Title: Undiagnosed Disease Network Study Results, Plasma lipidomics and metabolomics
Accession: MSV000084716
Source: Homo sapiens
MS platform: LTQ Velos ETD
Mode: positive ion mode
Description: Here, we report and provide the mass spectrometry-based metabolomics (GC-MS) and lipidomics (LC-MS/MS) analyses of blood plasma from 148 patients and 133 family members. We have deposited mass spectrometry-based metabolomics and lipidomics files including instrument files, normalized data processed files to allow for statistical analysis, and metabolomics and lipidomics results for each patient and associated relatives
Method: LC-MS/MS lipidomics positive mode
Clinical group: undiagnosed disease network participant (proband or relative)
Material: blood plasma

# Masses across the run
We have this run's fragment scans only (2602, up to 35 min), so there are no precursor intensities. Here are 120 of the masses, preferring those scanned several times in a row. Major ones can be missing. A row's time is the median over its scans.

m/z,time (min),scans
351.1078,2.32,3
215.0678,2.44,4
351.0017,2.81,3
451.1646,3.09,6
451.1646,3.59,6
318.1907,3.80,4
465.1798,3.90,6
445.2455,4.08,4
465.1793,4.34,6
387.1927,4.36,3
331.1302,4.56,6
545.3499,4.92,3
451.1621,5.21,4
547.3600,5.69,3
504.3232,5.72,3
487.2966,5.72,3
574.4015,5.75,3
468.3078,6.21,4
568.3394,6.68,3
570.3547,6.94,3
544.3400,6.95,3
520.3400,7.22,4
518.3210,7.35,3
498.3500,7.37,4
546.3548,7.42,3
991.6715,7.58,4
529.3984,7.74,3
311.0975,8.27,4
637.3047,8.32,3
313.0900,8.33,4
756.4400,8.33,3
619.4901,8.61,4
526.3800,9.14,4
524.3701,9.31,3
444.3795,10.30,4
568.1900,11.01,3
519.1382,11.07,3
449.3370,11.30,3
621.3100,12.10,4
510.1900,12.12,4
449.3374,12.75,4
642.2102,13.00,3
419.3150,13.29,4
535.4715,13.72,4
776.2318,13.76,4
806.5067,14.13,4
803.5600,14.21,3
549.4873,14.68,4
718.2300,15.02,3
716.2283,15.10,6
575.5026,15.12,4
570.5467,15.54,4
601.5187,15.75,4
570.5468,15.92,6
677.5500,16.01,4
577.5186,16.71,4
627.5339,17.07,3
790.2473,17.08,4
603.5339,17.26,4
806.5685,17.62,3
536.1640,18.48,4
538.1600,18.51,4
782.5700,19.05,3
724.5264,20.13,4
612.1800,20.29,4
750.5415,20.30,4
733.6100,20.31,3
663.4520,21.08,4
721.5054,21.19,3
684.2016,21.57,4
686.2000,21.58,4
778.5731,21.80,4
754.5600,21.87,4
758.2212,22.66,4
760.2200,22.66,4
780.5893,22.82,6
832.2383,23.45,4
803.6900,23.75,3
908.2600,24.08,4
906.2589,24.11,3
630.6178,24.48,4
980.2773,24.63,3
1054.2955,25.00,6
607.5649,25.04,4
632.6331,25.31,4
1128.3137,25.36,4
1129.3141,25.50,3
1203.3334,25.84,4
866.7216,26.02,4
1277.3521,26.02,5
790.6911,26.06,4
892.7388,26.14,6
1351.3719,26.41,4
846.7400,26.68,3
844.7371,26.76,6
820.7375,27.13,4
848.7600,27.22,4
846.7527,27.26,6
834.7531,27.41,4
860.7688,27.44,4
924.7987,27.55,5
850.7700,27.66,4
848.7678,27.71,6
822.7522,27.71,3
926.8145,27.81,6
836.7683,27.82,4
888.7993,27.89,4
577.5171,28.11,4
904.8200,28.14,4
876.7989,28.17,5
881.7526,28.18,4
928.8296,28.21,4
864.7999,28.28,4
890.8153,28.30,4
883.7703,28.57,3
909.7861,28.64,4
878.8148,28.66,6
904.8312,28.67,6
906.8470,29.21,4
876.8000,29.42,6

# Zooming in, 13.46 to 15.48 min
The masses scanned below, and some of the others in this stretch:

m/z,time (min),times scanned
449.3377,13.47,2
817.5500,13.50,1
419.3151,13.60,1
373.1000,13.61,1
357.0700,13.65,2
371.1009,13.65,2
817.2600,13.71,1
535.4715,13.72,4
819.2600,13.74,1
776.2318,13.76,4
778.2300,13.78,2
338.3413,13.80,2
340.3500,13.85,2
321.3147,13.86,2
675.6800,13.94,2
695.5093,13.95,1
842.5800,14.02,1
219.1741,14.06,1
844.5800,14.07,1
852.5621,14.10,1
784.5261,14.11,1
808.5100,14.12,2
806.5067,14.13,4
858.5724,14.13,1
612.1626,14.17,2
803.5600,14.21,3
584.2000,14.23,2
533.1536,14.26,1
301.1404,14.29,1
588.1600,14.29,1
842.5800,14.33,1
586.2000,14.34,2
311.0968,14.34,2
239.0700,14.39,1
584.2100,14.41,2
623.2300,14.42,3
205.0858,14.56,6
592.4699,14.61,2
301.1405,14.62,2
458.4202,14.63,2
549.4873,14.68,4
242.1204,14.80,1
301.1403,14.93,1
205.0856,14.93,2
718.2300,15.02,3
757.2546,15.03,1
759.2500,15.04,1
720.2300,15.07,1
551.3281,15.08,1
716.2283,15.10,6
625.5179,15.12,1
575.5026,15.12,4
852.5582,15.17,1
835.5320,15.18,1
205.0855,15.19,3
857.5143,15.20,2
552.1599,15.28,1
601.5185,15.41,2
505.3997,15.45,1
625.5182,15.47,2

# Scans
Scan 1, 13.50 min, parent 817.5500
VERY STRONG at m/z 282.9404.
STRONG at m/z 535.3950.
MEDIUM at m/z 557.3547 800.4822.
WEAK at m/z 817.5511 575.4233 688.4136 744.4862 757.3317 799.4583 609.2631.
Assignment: Tentative composition C48H73N4O7+. Another ion of the same compound would help confirm this. Some main peaks are unassigned, so the spectrum may be mixed.

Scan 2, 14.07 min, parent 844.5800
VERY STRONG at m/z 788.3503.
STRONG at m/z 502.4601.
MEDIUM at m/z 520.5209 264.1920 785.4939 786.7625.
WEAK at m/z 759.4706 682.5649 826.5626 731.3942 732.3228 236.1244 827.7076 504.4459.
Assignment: Tentative composition C49H83NO8P+. A better scan would help confirm this. Some main peaks are unassigned, so the spectrum may be mixed.

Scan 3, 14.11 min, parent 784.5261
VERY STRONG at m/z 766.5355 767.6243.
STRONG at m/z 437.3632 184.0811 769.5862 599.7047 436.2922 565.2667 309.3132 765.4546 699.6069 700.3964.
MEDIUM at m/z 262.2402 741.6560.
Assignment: Tentative composition C48H70N3O6+. Another ion of the same compound would help confirm this.

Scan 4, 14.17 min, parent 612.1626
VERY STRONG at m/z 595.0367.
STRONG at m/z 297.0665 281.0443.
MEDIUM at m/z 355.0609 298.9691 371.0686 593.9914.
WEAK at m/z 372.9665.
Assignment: Likely siloxane background ion. A better scan would help confirm this. (p = 0.93)

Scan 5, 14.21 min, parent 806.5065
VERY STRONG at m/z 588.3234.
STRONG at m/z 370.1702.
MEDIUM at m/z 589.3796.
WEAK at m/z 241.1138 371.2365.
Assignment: Likely formula C48H69N3O6 ([M+Na]+, ion C48H69N3NaO6+). (p = 0.75). Likely class: Benzene and substituted derivatives. A better scan would help confirm this.
Assigned peaks: 589.3796 C40H49N2O2+ | 588.3234 C38H45NaO4+•

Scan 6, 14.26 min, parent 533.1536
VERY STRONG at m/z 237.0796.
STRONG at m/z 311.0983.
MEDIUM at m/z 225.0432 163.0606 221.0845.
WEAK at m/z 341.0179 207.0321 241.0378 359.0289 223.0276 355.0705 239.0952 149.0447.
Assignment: Formula candidates: C20H29N4O11S+, score 0.29.

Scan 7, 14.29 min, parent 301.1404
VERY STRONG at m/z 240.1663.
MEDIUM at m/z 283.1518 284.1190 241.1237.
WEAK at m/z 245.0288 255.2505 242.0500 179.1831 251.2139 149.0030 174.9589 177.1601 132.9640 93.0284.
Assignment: Ion formula C16H22NaO4+; adduct and structure open. Another ion of the same compound would help confirm this.

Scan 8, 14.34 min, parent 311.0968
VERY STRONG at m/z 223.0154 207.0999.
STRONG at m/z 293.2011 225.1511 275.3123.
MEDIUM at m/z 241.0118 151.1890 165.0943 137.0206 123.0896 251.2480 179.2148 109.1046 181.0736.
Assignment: Likely siloxane background ion. A better scan would help confirm this. (p = 0.93)

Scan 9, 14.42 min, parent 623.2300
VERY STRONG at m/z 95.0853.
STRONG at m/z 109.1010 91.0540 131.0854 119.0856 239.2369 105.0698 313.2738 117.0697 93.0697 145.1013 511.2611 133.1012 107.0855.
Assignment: Fragments with one fitting formula: 145.1013 C11H13+, 133.1012 C10H13+, 131.0854 C10H11+, 119.0856 C9H11+, 117.0697 C9H9+, 109.1010 C8H13+, 107.0855 C8H11+, 105.0698 C8H9+, 95.0853 C7H11+, 93.0697 C7H9+, 91.0540 C7H7+. Often a marker: 91.0540 (benzyl or tropylium); isomers are possible. Formula candidates: C34H41O7P2+, score 0.43; C30H39O14+, score 0.24; C28H40NaO14+, score 0.15.

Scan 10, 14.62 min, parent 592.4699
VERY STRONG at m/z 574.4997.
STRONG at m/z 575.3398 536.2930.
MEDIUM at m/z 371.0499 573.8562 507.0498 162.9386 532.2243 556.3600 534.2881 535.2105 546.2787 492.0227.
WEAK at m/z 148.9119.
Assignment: Ion formula C32H67NO6P+; adduct and structure open. A better scan would help confirm this. Some main peaks are unassigned, so the spectrum may be mixed.

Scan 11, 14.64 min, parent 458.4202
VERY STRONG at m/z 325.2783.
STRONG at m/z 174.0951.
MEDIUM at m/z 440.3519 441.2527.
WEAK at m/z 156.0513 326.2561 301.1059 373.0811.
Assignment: Ion formula C27H56NO4+; adduct and structure open. A better scan would help confirm this. Some main peaks are unassigned, so the spectrum may be mixed.

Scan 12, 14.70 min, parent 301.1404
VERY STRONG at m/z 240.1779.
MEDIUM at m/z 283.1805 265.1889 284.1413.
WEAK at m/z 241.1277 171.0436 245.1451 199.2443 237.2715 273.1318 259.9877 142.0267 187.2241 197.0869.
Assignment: Tentative composition C16H22NaO4+. A better scan would help confirm this.

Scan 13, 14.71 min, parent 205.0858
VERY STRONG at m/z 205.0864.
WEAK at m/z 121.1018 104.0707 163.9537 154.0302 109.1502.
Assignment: Tentative composition C12H13O3+. A better scan would help confirm this.

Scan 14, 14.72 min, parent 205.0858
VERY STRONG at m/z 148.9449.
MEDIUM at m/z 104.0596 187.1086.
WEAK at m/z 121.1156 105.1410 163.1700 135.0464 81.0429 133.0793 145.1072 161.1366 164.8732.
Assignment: Tentative composition C12H13O3+. A better scan would help confirm this. Some main peaks are unassigned, so the spectrum may be mixed.

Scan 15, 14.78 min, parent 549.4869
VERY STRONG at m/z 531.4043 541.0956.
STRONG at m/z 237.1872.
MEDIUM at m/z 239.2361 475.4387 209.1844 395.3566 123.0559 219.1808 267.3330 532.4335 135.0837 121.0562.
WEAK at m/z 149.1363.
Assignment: Ion formula C35H65O4+; adduct and structure open. A better scan would help confirm this. Some main peaks are unassigned, so the spectrum may be mixed.

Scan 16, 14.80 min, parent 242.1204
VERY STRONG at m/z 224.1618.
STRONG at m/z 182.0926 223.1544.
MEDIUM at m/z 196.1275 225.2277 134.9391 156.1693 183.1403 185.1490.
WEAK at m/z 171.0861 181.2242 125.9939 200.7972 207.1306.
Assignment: Tentative composition C12H20NO2S+. A better scan would help confirm this. Some main peaks are unassigned, so the spectrum may be mixed.

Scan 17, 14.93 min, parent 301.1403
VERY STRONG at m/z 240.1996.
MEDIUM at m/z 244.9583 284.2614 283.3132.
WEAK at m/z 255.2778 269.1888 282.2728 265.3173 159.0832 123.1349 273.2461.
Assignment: Tentative composition C16H22NaO4+. A better scan would help confirm this.

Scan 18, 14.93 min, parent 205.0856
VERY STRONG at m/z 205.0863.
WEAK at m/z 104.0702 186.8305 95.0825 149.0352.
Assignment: Tentative composition C12H13O3+. A better scan would help confirm this.

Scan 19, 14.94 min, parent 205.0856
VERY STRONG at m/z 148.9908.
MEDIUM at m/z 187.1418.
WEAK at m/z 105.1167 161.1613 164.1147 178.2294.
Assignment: Tentative composition C12H13O3+. A better scan would help confirm this. Some main peaks are unassigned, so the spectrum may be mixed.

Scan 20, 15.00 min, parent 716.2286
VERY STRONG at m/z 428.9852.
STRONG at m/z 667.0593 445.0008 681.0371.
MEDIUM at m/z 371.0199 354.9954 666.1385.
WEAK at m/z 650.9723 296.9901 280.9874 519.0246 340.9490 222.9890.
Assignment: Likely siloxane background ion. A better scan would help confirm this. (p = 0.93)

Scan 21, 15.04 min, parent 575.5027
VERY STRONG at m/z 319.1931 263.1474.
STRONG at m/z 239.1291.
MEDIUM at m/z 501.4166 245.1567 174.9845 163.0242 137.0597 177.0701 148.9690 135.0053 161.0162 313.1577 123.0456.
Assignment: Ion formula C37H67O4+; adduct and structure open. A better scan would help confirm this. Some main peaks are unassigned, so the spectrum may be mixed.

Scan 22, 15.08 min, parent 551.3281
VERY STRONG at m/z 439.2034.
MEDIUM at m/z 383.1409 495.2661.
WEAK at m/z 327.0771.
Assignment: Tentatively bis(2,4-ditert-butylphenyl) phenyl phosphate, CC(C)(C)c1ccc(OP(=O)(Oc2ccccc2)Oc2ccc(C(C)(C)C)cc2C(C)(C)C)c(C(C)(C)C)c1 (C34H47O4P, [M+H]+). (p = 0.55). Likely class: Organic phosphoric acids and derivatives.
Possible structures for C34H47O4P [M+H]+ (probability): bis(2,4-ditert-butylphenyl) phenyl phosphate, CC(C)(C)c1ccc(OP(=O)(Oc2ccccc2)Oc2ccc(C(C)(C)C)cc2C(C)(C)C)c(C(C)(C)C)c1, p=0.55 | not listed, p=0.45
Assigned peaks: 495.2661 C30H40O4P+ loss of C4H8 | 439.2034 C26H32O4P+ | 383.1409 C22H24O4P+

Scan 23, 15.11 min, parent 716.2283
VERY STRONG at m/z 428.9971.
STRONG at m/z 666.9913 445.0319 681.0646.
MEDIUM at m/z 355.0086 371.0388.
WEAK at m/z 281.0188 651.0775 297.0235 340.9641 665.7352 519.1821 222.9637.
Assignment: Likely siloxane background ion. A better scan would help confirm this. (p = 0.93)

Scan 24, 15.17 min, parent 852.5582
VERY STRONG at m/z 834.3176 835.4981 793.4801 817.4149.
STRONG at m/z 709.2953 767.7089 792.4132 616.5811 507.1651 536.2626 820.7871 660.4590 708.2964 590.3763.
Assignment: Tentative composition C43H83NO13P+. Another ion of the same compound would help confirm this.

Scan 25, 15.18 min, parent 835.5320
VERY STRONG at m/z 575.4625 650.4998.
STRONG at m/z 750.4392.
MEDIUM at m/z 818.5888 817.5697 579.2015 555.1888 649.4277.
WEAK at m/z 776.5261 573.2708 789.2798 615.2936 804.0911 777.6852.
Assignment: Tentative composition C48H76NaO10+.

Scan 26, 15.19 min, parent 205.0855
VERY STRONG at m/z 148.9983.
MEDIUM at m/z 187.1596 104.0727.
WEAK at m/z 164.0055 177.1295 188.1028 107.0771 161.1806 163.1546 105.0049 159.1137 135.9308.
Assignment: Tentative composition C12H13O3+. A better scan would help confirm this. Some main peaks are unassigned, so the spectrum may be mixed.

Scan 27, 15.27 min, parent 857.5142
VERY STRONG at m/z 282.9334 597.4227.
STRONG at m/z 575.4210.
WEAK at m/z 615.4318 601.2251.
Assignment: Tentative composition C43H79NaO13P+. A better scan would help confirm this.

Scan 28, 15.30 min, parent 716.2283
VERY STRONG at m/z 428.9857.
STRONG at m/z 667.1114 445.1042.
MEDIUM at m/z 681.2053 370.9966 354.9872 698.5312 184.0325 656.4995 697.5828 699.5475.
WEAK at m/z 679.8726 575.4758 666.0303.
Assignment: Likely siloxane background ion. A better scan would help confirm this. (p = 0.93)

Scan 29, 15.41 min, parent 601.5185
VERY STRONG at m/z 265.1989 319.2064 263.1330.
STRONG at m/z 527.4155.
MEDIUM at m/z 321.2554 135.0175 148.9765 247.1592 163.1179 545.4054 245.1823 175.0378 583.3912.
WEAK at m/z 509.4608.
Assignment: Tentative composition C39H69O4+. A better scan would help confirm this. Some main peaks are unassigned, so the spectrum may be mixed.

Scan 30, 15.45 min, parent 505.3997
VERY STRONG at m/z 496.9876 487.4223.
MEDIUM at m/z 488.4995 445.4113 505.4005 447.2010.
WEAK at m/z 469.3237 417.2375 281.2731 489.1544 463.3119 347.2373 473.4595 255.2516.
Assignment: Tentative composition C30H53N2O4+. A better scan would help confirm this. Some main peaks are unassigned, so the spectrum may be mixed.

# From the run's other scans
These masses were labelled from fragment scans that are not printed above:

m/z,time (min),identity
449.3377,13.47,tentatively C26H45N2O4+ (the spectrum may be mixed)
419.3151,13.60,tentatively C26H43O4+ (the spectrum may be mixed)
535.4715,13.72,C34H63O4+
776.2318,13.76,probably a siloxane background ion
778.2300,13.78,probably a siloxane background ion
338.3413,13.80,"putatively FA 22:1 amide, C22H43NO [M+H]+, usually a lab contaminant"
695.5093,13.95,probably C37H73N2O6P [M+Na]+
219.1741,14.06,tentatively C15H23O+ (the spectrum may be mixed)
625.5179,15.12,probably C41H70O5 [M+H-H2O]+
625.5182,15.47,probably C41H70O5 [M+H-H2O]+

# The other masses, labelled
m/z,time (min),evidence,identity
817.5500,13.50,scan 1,tentatively C48H73N4O7+ (the spectrum may be mixed)
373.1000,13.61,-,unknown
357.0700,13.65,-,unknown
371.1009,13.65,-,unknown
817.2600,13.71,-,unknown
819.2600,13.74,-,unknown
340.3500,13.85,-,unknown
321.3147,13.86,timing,"probably [M+H-NH3]+ of the molecule that gives 338.3413 (putatively FA 22:1 amide), usually a lab contaminant"
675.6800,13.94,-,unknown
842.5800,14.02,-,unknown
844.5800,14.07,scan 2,tentatively C49H83NO8P+ (the spectrum may be mixed)
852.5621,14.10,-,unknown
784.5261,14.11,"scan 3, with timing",probably [M+H]+ of the molecule that gives 806.5067 (C48H69N3O6)
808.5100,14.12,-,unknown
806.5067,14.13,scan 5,probably C48H69N3O6 [M+Na]+
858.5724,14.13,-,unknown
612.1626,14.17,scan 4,probably a siloxane background ion
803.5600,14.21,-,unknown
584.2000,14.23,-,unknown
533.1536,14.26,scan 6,unknown
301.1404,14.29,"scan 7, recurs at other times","probably C16H22NaO4+ (perhaps background, or a peak's tail)"
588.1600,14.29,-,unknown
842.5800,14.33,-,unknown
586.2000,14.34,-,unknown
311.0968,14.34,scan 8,probably a siloxane background ion
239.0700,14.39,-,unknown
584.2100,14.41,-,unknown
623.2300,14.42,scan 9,unknown
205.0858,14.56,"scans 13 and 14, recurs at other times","tentatively C12H13O3+ (perhaps background, or a peak's tail)"
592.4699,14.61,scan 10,probably C32H67NO6P+ (the spectrum may be mixed)
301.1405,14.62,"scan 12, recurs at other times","tentatively C16H22NaO4+ (perhaps background, or a peak's tail)"
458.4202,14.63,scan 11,probably C27H56NO4+ (the spectrum may be mixed)
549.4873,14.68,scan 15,probably C35H65O4+ (the spectrum may be mixed)
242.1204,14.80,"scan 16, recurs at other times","tentatively C12H20NO2S+ (the spectrum may be mixed) (perhaps background, or a peak's tail)"
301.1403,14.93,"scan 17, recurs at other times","tentatively C16H22NaO4+ (perhaps background, or a peak's tail)"
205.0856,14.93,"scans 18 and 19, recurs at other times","tentatively C12H13O3+ (perhaps background, or a peak's tail)"
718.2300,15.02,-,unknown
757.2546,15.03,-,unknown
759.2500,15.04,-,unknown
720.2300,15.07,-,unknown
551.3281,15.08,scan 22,"tentatively bis(2,4-ditert-butylphenyl) phenyl phosphate, C34H47O4P [M+H]+, usually a lab contaminant"
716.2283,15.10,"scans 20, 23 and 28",probably a siloxane background ion
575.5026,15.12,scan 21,probably C37H67O4+ (the spectrum may be mixed)
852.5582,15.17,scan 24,tentatively C43H83NO13P+
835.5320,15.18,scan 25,tentatively C48H76NaO10+
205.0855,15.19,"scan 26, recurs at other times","tentatively C12H13O3+ (the spectrum may be mixed) (perhaps background, or a peak's tail)"
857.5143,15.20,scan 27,tentatively C43H79NaO13P+
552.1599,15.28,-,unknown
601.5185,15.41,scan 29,tentatively C39H69O4+ (the spectrum may be mixed)
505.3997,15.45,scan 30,tentatively C30H53N2O4+ (the spectrum may be mixed)

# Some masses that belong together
- At 13.80 min, 2 masses probably come from one molecule, putatively FA 22:1 amide (C22H43NO), usually a lab contaminant: 338.3413 [M+H]+ and 321.3147 [M+H-NH3]+.
- At 14.13 min, 2 masses probably come from one molecule, C48H69N3O6: 806.5067 [M+Na]+ and 784.5261 [M+H]+.